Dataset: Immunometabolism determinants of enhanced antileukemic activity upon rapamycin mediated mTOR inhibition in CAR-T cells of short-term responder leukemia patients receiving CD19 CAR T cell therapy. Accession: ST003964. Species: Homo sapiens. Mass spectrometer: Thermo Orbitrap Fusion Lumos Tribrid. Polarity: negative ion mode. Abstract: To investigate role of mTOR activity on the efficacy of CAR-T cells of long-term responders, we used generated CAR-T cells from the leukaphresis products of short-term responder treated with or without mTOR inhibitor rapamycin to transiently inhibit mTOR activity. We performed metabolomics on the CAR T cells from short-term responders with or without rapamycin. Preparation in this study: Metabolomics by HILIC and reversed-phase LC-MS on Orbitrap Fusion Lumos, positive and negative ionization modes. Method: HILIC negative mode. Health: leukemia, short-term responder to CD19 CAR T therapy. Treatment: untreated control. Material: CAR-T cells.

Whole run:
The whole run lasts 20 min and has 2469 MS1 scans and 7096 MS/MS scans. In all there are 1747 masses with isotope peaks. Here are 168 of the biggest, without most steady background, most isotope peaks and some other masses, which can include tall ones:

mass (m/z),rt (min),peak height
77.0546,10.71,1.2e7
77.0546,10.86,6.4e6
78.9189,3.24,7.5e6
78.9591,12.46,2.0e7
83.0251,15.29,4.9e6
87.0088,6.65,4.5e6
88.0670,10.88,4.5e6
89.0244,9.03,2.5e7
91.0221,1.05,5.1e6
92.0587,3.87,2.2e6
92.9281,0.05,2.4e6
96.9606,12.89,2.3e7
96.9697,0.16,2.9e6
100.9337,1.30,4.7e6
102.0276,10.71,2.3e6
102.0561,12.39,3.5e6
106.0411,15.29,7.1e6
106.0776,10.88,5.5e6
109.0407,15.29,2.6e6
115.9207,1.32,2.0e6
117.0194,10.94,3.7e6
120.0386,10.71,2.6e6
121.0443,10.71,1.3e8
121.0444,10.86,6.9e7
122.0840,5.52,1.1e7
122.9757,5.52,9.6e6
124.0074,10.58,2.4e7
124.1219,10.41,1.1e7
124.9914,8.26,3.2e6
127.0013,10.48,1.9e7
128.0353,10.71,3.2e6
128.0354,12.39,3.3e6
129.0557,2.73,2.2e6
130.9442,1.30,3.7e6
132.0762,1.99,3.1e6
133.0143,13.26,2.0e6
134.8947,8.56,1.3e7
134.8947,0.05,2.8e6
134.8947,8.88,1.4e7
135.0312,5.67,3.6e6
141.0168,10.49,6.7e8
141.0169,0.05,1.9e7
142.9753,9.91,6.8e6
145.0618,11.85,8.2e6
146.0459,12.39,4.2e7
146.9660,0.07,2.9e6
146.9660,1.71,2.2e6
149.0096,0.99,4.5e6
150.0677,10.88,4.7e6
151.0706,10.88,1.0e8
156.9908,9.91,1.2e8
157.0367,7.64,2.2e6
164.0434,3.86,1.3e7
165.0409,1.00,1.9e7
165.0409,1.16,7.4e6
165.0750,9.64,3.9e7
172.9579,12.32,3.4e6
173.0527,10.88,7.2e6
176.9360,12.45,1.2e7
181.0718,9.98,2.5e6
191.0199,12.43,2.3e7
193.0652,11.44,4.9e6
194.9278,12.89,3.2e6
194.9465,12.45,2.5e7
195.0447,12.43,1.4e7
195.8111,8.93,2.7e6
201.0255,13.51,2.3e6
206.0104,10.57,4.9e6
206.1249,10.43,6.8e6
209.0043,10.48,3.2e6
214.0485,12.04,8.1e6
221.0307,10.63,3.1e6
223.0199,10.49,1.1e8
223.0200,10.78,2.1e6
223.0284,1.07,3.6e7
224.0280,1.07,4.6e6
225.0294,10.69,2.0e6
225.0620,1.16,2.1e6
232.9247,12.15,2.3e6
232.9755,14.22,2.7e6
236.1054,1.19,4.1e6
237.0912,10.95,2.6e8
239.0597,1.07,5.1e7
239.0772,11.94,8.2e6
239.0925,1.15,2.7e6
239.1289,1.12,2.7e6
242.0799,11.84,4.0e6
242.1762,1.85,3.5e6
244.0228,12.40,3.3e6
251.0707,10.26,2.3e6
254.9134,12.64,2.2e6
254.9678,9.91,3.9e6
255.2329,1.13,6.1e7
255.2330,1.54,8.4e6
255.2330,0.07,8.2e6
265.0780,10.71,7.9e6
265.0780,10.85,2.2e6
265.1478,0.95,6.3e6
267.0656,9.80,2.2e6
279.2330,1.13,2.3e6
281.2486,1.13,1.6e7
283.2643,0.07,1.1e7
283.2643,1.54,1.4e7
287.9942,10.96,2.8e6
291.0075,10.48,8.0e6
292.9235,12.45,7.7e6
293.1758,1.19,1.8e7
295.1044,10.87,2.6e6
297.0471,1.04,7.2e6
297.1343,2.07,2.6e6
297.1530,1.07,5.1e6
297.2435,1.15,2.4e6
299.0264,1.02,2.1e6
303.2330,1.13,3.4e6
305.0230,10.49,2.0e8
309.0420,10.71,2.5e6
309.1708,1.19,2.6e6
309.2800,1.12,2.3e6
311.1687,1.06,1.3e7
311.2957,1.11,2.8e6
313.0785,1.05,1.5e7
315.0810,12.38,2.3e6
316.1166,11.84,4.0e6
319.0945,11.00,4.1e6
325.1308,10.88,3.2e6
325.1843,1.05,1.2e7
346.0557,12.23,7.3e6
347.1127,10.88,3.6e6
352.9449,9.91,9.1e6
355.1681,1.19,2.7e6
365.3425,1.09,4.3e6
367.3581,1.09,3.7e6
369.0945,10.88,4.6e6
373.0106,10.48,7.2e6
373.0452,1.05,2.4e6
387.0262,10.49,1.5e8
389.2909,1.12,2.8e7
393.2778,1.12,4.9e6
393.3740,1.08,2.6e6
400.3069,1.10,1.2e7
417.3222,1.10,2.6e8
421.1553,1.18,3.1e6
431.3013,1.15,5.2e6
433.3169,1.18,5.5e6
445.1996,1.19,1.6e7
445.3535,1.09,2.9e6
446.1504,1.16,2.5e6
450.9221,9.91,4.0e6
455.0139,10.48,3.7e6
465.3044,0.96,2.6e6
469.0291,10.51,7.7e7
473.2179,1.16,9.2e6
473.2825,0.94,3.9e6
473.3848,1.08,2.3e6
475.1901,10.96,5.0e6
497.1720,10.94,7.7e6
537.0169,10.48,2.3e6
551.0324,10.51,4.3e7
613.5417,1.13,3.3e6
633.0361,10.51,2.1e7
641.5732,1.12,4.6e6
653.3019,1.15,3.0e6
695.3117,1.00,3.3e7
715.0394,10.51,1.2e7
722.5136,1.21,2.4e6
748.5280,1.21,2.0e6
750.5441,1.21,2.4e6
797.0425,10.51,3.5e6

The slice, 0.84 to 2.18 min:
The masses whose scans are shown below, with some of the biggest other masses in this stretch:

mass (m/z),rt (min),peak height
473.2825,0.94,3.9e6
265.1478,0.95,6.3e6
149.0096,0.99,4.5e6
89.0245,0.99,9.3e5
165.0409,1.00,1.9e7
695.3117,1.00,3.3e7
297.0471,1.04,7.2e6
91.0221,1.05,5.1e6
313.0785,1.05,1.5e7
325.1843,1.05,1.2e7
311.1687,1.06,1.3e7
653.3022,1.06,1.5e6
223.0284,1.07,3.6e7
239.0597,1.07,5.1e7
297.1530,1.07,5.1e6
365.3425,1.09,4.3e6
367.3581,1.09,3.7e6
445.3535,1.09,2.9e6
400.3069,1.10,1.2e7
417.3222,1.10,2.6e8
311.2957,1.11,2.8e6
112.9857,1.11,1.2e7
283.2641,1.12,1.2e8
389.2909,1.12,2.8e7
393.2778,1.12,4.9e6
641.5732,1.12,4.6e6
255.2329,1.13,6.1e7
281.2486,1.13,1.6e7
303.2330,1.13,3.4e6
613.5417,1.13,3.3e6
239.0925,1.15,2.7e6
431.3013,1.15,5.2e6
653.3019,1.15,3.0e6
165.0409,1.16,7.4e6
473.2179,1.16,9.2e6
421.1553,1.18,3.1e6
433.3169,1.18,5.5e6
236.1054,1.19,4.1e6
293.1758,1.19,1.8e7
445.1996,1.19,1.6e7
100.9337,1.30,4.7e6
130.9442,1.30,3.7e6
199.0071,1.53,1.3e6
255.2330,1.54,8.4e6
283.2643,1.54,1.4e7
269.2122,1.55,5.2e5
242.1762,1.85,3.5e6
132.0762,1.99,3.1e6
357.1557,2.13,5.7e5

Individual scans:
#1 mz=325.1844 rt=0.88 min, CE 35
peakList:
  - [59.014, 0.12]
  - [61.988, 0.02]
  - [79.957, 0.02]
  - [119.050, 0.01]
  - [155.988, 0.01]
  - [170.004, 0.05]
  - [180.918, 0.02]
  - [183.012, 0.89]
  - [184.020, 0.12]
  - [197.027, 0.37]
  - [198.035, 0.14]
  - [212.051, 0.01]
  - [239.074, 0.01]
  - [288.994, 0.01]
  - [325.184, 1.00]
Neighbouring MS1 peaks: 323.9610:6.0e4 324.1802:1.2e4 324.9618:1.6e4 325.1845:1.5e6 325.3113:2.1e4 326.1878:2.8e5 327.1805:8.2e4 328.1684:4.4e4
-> [M-H]- of C18H30O3S; a weak lead is 4-dodecan-6-ylbenzenesulfonic acid, CCCCCCC(CCCCC)c1ccc(S(=O)(=O)O)cc1 or something close to it. Confidence 0.52.
Peak formulas, by exact mass: m/z 59.014 C2H3O2- | m/z 183.012 C8H7O3S- | m/z 184.020 C8H8O3S-• | m/z 197.027 C9H9O3S- | m/z 198.035 C9H10O3S-• | m/z 325.184 C18H29O3S- (precursor)

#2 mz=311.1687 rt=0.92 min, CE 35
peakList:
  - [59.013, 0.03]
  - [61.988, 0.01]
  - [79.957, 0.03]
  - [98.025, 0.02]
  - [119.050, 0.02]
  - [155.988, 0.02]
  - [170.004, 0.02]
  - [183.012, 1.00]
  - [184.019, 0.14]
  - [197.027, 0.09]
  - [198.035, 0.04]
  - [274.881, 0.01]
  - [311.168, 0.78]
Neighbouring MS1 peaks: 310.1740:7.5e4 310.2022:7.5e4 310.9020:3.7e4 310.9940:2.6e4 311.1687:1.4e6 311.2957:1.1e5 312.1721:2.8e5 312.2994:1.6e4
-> C17H27O3S-; most likely C17H28O3S as [M-H]-. No structure assigned. Confidence 0.99. Class: Benzene and substituted derivatives.
Peak formulas, by exact mass: m/z 183.012 C8H7O3S- | m/z 184.019 C8H8O3S-• | m/z 197.027 C9H9O3S- | m/z 311.168 C17H27O3S- (precursor)
Possible structures for C17H28O3S [M-H]- (probability): 4-undecan-3-ylbenzenesulfonic acid, CCCCCCCCC(CC)c1ccc(S(=O)(=O)O)cc1 (0.13) | 4-undecan-6-ylbenzenesulfonic acid, CCCCCC(CCCCC)c1ccc(S(=O)(=O)O)cc1 (0.11) | C11-LAS, CCCCCCC(CCCC)c1ccc(S(=O)(=O)O)cc1 (0.07) | 4-undecan-2-ylbenzenesulfonic acid, CCCCCCCCCC(C)c1ccc(S(=O)(=O)O)cc1 (0.07) | other (0.62)

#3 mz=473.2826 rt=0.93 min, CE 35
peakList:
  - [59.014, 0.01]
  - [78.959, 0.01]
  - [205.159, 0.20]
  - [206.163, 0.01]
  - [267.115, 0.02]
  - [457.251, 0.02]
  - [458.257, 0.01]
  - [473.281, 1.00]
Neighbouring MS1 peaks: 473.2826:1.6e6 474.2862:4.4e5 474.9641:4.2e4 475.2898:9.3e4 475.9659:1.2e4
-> C28H42O4P-; most likely C28H43O4P as [M-H]-. No structure assigned. Confidence 0.97.
Peak formulas, by exact mass: m/z 205.159 C14H21O- | m/z 267.115 C14H20O3P- | m/z 457.251 C27H38O4P- | m/z 473.281 C28H42O4P- (precursor)
Possible structures for C28H43O4P [M-H]- (probability): bis(2,4-ditert-butylphenyl) hydrogen phosphate, CC(C)(C)c1ccc(OP(=O)(O)Oc2ccc(C(C)(C)C)cc2C(C)(C)C)c(C(C)(C)C)c1 (0.44) | bis(3,5-ditert-butyl-4-hydroxyphenyl)phosphinic acid, CC(C)(C)c1cc(P(=O)(O)c2cc(C(C)(C)C)c(O)c(C(C)(C)C)c2)cc(C(C)(C)C)c1O (0.11) | bis(3,5-ditert-butylphenyl) hydrogen phosphate, CC(C)(C)c1cc(OP(=O)(O)Oc2cc(C(C)(C)C)cc(C(C)(C)C)c2)cc(C(C)(C)C)c1 (0.04) | other (0.41)

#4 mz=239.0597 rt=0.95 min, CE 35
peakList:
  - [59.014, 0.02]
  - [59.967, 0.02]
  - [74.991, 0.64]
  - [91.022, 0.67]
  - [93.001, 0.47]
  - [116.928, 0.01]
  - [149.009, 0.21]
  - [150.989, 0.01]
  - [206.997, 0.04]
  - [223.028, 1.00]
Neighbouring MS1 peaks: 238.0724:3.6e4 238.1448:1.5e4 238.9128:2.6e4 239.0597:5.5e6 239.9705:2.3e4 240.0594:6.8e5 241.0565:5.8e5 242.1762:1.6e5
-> C8H15O6S- fits the precursor's mass; [M-H]- of C8H16O6S. Structure not assigned.
Peak formulas, by exact mass: m/z 74.991 C2H3OS- | m/z 91.022 C3H7OS- | m/z 93.001 C2H5O2S- | m/z 149.009 C4H5O6- | m/z 223.028 C7H11O6S-

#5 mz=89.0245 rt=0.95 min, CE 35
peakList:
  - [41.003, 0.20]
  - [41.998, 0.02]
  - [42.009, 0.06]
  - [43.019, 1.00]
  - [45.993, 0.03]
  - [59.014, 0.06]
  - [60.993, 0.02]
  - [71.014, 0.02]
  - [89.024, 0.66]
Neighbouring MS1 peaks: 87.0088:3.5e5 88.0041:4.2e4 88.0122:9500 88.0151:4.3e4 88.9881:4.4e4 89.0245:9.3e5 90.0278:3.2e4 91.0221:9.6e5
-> Ion formula C3H5O3-; adduct and structure open. Confidence 1.00.
Peak formulas, by exact mass: m/z 41.003 C2HO- | m/z 43.019 C2H3O- | m/z 59.014 C2H3O2- | m/z 89.024 C3H5O3- (precursor)

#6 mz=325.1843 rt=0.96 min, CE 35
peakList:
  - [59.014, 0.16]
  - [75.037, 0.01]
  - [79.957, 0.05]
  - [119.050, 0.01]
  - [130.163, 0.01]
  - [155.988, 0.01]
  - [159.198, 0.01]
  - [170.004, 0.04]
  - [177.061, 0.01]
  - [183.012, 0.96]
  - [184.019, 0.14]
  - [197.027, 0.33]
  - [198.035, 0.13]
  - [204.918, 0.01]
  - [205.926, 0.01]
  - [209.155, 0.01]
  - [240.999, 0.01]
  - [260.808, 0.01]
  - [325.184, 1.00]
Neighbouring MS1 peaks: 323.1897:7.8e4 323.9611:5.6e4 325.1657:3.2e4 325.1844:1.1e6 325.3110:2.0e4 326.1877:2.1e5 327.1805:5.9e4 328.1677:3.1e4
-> [M-H]- of C18H30O3S; a weak lead is 4-dodecan-6-ylbenzenesulfonic acid, CCCCCCC(CCCCC)c1ccc(S(=O)(=O)O)cc1 or something close to it. Confidence 0.52. Class: Benzene and substituted derivatives.
Peak formulas, by exact mass: m/z 59.014 C2H3O2- | m/z 183.012 C8H7O3S- | m/z 184.019 C8H8O3S-• | m/z 197.027 C9H9O3S- | m/z 198.035 C9H10O3S-• | m/z 325.184 C18H29O3S- (precursor)

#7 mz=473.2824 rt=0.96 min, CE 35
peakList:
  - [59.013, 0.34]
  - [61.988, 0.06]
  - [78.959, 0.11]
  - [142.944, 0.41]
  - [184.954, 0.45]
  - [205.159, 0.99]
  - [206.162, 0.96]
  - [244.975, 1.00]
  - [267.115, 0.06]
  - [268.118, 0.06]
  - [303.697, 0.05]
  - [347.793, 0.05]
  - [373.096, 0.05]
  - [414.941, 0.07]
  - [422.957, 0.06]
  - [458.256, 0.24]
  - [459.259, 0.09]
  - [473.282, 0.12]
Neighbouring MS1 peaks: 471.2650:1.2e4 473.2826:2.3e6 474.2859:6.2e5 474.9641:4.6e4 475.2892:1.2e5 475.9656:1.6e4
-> C28H42O4P-; most likely C28H43O4P as [M-H]-. No structure assigned. Some main peaks are unassigned, so the spectrum may be mixed.

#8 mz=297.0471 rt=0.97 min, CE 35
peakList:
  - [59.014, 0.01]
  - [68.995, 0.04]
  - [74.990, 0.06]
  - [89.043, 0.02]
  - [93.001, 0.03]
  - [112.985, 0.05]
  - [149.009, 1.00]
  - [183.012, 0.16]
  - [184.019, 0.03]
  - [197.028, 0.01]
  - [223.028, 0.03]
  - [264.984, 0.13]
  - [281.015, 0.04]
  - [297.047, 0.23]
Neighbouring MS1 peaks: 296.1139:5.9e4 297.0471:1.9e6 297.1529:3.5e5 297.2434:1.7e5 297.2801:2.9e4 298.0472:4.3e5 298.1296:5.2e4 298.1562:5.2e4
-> Candidate ion formulas, none certain: C10H17O6S2- 0.13.

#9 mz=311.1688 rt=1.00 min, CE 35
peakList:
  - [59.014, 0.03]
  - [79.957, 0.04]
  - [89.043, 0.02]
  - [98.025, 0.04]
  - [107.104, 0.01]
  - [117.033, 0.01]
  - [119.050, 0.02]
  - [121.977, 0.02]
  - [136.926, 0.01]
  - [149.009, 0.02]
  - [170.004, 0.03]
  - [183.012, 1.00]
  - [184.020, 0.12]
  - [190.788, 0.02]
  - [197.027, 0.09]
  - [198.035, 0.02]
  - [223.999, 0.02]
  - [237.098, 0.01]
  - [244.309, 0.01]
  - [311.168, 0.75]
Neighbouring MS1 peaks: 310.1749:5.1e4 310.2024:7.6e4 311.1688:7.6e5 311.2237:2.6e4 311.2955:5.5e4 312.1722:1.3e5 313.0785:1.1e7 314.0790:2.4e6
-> C17H27O3S-; most likely C17H28O3S as [M-H]-. No structure assigned. Confidence 0.99.
Peak formulas, by exact mass: m/z 183.012 C8H7O3S- | m/z 184.020 C8H8O3S-• | m/z 197.027 C9H9O3S- | m/z 311.168 C17H27O3S- (precursor)
Possible structures for C17H28O3S [M-H]- (probability): 4-undecan-3-ylbenzenesulfonic acid, CCCCCCCCC(CC)c1ccc(S(=O)(=O)O)cc1 (0.13) | 4-undecan-6-ylbenzenesulfonic acid, CCCCCC(CCCCC)c1ccc(S(=O)(=O)O)cc1 (0.11) | C11-LAS, CCCCCCC(CCCC)c1ccc(S(=O)(=O)O)cc1 (0.07) | 4-undecan-2-ylbenzenesulfonic acid, CCCCCCCCCC(C)c1ccc(S(=O)(=O)O)cc1 (0.07) | other (0.62)

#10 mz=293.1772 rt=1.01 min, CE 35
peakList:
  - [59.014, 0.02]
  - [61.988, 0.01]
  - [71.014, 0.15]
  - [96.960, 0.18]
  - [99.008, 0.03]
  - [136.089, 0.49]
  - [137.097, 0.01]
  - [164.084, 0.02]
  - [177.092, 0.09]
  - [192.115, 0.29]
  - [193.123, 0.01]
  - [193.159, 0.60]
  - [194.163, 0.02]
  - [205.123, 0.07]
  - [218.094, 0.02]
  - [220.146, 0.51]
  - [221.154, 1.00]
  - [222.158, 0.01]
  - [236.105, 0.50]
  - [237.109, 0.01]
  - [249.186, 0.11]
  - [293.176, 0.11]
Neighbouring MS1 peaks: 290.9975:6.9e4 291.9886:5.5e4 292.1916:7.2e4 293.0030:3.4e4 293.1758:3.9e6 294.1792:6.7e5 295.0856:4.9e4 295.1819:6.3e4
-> Precursor ion composition C17H25O4-; no structure assigned.
Peak formulas, by exact mass: m/z 71.014 C3H3O2- | m/z 136.089 C9H12O-• | m/z 177.092 C11H13O2- | m/z 192.115 C12H16O2-• | m/z 193.159 C13H21O- | m/z 205.123 C13H17O2- | m/z 220.146 C14H20O2-• | m/z 221.154 C14H21O2- | m/z 236.105 C13H16O4-• | m/z 249.186 C16H25O2- | m/z 293.176 C17H25O4- (precursor)

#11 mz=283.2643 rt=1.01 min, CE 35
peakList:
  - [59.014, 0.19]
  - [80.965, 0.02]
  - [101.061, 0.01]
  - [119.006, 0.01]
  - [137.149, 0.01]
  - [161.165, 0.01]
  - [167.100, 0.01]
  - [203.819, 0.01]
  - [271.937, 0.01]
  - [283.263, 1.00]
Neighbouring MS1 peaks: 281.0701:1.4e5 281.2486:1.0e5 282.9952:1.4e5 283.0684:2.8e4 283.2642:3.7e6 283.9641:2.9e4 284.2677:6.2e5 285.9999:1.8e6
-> C18H35O2-; most likely C18H36O2 as [M-H]-. No structure assigned. Confidence 0.93.
Peak formulas, by exact mass: m/z 59.014 C2H3O2- | m/z 283.263 C18H35O2- (precursor)
Possible structures for C18H36O2 [M-H]- (probability): Palmityl acetate, CCCCCCCCCCCCCCCCOC(C)=O (0.33) | other (0.67)

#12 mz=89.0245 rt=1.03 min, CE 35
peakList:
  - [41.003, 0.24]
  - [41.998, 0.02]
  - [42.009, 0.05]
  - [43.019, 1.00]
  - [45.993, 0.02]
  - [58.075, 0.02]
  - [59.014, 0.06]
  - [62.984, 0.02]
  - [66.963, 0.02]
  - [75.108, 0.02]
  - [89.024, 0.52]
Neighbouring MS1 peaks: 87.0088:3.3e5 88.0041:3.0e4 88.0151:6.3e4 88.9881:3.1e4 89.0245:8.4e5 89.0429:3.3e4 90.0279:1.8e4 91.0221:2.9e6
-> Ion formula C3H5O3-; adduct and structure open. Confidence 1.00.
Peak formulas, by exact mass: m/z 41.003 C2HO- | m/z 43.019 C2H3O- | m/z 59.014 C2H3O2- | m/z 89.024 C3H5O3- (precursor)

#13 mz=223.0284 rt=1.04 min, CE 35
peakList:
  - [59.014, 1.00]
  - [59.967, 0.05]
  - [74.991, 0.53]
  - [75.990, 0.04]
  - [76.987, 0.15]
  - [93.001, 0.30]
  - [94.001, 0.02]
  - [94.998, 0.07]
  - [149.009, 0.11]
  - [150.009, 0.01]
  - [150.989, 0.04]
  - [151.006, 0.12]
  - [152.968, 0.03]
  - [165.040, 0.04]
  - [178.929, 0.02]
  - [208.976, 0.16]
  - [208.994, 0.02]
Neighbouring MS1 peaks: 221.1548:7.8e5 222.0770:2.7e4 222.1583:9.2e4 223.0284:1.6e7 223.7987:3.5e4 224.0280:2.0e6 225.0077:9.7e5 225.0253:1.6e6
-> Comes out with scan 4, which has this ion among its fragments, so it may be a piece formed before the scan. Without that clue: Precursor ion composition C7H11O6S-; no structure assigned.
Peak formulas, by exact mass: m/z 59.014 C2H3O2- | m/z 74.991 C2H3OS- | m/z 93.001 C2H5O2S- | m/z 149.009 C4H5O6- | m/z 151.006 C4H7O4S-

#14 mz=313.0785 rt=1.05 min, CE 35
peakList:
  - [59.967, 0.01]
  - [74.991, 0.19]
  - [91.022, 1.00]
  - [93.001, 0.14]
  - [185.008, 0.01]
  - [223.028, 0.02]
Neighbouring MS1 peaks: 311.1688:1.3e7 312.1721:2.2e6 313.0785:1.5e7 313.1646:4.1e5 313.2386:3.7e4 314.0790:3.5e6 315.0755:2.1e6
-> Candidate ion formulas, none certain: C11H21O6S2- 0.88; C14H18ClN2O2S- 0.08. Top candidate: [M-H]- of C11H22O6S2. Under C11H21O6S2-: fragments: 93.001 C2H5O2S-, 91.022 C3H7OS-, 74.991 C2H3OS-.

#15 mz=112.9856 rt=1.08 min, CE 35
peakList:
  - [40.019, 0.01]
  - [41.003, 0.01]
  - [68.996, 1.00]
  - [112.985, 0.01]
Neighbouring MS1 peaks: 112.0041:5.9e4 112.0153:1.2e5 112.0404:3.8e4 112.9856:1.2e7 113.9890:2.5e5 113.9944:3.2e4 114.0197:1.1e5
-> Ion formula C2F3O2-; adduct and structure open. May be an in-source fragment. Confidence 1.00.
Peak formulas, by exact mass: m/z 68.996 CF3- | m/z 112.985 C2F3O2- (precursor)

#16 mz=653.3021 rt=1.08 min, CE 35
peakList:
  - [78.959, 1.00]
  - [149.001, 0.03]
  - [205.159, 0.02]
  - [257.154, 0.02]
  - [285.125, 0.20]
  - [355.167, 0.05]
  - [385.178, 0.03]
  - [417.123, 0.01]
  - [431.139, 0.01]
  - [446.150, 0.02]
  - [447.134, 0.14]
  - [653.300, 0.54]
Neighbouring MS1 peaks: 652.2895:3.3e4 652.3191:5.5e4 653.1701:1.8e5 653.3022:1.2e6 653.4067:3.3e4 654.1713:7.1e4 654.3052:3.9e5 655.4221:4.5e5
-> Tentative composition C33H51O9P2-. Confidence 0.64.
Peak formulas, by exact mass: m/z 78.959 O3P- | m/z 285.125 C14H22O4P- | m/z 355.167 C18H28O5P- | m/z 447.134 C19H29O8P2- | m/z 653.300 C33H51O9P2- (precursor)

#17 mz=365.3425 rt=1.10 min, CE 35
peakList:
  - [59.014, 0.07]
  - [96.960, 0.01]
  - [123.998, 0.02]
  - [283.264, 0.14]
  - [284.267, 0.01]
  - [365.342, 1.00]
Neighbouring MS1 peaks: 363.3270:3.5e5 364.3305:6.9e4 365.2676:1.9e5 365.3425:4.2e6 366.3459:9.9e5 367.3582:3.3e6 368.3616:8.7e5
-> C24H45O2-; most likely C24H46O2 as [M-H]-. No structure assigned. Confidence 0.97.
Peak formulas, by exact mass: m/z 59.014 C2H3O2- | m/z 283.264 C18H35O2- | m/z 365.342 C24H45O2- (precursor)

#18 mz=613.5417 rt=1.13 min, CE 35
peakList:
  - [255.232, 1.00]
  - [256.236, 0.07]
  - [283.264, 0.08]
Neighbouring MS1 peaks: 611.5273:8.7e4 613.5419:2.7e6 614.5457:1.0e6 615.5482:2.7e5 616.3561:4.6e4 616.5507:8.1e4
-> Ion formula C37H73O6-; adduct and structure open. Confidence 0.97.
Peak formulas, by exact mass: m/z 255.232 C16H31O2- | m/z 283.264 C18H35O2-

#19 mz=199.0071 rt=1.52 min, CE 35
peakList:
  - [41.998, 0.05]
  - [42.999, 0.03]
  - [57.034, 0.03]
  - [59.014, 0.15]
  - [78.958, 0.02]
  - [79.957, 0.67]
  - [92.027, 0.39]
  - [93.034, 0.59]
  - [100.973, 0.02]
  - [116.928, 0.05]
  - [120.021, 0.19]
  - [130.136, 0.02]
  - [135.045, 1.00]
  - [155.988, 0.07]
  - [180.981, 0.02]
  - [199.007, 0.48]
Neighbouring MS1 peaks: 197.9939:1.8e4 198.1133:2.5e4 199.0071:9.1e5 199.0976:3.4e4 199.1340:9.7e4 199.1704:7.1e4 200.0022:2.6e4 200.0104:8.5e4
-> Ion formula C8H7O4S-; adduct and structure open. Confidence 1.00. Class: Organooxygen compounds.
Peak formulas, by exact mass: m/z 59.014 C2H3O2- | m/z 92.027 C6H4O-• | m/z 93.034 C6H5O- | m/z 120.021 C7H4O2-• | m/z 135.045 C8H7O2- | m/z 199.007 C8H7O4S- (precursor)

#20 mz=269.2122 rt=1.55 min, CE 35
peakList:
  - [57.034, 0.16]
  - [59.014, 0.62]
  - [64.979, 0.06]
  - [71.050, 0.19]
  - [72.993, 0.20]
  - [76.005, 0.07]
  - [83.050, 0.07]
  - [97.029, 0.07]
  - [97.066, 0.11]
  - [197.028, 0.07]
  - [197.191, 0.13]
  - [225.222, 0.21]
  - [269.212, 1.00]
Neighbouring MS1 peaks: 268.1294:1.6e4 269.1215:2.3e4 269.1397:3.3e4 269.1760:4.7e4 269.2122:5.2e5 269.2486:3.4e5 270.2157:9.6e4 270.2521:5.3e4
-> C16H29O3-; most likely C16H30O3 as [M-H]-. No structure assigned. Confidence 0.94.
Peak formulas, by exact mass: m/z 57.034 C3H5O- | m/z 59.014 C2H3O2- | m/z 71.050 C4H7O- | m/z 72.993 C2HO3- | m/z 83.050 C5H7O- | m/z 97.029 C5H5O2- | m/z 97.066 C6H9O- | m/z 197.191 C13H25O- | m/z 225.222 C15H29O- | m/z 269.212 C16H29O3- (precursor)
Possible structures for C16H30O3 [M-H]- (probability): 3-tridecyloxirane-2-carboxylic acid, CCCCCCCCCCCCCC1OC1C(=O)O (0.09) | 4-[(2S)-2-hydroxytridecyl]oxetan-2-one, CCCCCCCCCCCC(O)CC1CC(=O)O1 (0.07) | 5-Oxohexadecanoic acid, CCCCCCCCCCCC(=O)CCCC(=O)O (0.06) | 6-[(1S)-1-hydroxyundecyl]oxan-2-one, CCCCCCCCCCC(O)C1CCCC(=O)O1 (0.06) | other (0.72)

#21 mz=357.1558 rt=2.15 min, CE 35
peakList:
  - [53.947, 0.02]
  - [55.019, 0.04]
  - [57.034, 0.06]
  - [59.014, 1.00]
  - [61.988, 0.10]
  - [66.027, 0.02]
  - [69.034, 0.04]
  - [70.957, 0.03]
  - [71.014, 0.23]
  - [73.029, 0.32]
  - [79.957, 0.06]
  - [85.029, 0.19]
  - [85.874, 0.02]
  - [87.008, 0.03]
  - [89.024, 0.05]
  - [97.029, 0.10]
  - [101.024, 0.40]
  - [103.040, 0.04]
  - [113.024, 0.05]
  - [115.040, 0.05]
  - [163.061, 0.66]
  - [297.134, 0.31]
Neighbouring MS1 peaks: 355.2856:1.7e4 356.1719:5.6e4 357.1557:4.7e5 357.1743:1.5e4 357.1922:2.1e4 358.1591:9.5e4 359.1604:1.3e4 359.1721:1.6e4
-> Ion formula C17H25O8-; adduct and structure open. Confidence 1.00.
Peak formulas, by exact mass: m/z 55.019 C3H3O- | m/z 57.034 C3H5O- | m/z 59.014 C2H3O2- | m/z 71.014 C3H3O2- | m/z 73.029 C3H5O2- | m/z 85.029 C4H5O2- | m/z 89.024 C3H5O3- | m/z 97.029 C5H5O2- | m/z 101.024 C4H5O3- | m/z 103.040 C4H7O3- | m/z 113.024 C5H5O3- | m/z 115.040 C5H7O3- | m/z 163.061 C6H11O5- | m/z 297.134 C15H21O6-

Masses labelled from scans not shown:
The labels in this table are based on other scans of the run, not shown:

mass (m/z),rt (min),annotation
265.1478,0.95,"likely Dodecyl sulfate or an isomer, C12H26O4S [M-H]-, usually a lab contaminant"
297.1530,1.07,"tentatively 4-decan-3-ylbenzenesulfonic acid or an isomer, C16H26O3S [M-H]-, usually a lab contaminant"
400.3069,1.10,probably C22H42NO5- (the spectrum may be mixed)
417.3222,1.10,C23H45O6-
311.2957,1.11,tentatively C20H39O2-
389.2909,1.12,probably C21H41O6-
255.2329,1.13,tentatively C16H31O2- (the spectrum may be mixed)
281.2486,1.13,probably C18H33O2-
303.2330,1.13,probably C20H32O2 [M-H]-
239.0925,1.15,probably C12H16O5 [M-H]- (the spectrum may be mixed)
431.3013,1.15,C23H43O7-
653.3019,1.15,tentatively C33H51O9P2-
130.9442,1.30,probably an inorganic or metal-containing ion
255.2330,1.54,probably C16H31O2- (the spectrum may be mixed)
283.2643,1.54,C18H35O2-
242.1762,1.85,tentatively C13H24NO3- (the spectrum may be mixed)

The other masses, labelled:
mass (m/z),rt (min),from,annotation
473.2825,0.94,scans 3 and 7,probably C28H43O4P [M-H]-
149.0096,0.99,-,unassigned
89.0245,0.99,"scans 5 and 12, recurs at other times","C3H5O3- (perhaps background, or a peak's tail)"
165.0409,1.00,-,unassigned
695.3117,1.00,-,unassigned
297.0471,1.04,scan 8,unassigned
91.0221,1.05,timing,probably an in-source fragment of the molecule that gives 239.0597 (C8H16O6S)
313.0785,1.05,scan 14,unassigned
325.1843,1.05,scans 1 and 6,"tentatively 4-dodecan-6-ylbenzenesulfonic acid or an isomer, C18H30O3S [M-H]-, usually a lab contaminant"
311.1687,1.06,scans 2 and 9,probably C17H28O3S [M-H]-
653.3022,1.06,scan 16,tentatively C33H51O9P2-
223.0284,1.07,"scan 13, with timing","C7H11O6S-, probably an in-source fragment of the molecule that gives 239.0597 (C8H16O6S)"
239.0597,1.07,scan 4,probably C8H16O6S [M-H]-
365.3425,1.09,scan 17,probably C24H46O2 [M-H]-
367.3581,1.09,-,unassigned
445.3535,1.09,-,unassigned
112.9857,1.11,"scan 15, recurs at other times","C2F3O2- (perhaps background, or a peak's tail)"
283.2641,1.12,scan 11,probably C18H36O2 [M-H]-
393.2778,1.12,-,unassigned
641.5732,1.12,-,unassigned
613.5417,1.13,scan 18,C37H73O6-
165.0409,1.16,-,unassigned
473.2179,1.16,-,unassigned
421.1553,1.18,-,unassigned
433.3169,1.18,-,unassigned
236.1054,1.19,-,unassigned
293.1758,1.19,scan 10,C17H25O4-
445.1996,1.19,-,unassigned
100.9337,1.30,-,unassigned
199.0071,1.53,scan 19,C8H7O4S-
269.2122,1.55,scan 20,probably C16H30O3 [M-H]-
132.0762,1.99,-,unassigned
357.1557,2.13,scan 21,C17H25O8-

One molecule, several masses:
- At 1.07 min, 3 masses probably come from one molecule, C8H16O6S: 239.0597 [M-H]-, 91.0221 fragment and 223.0284 fragment.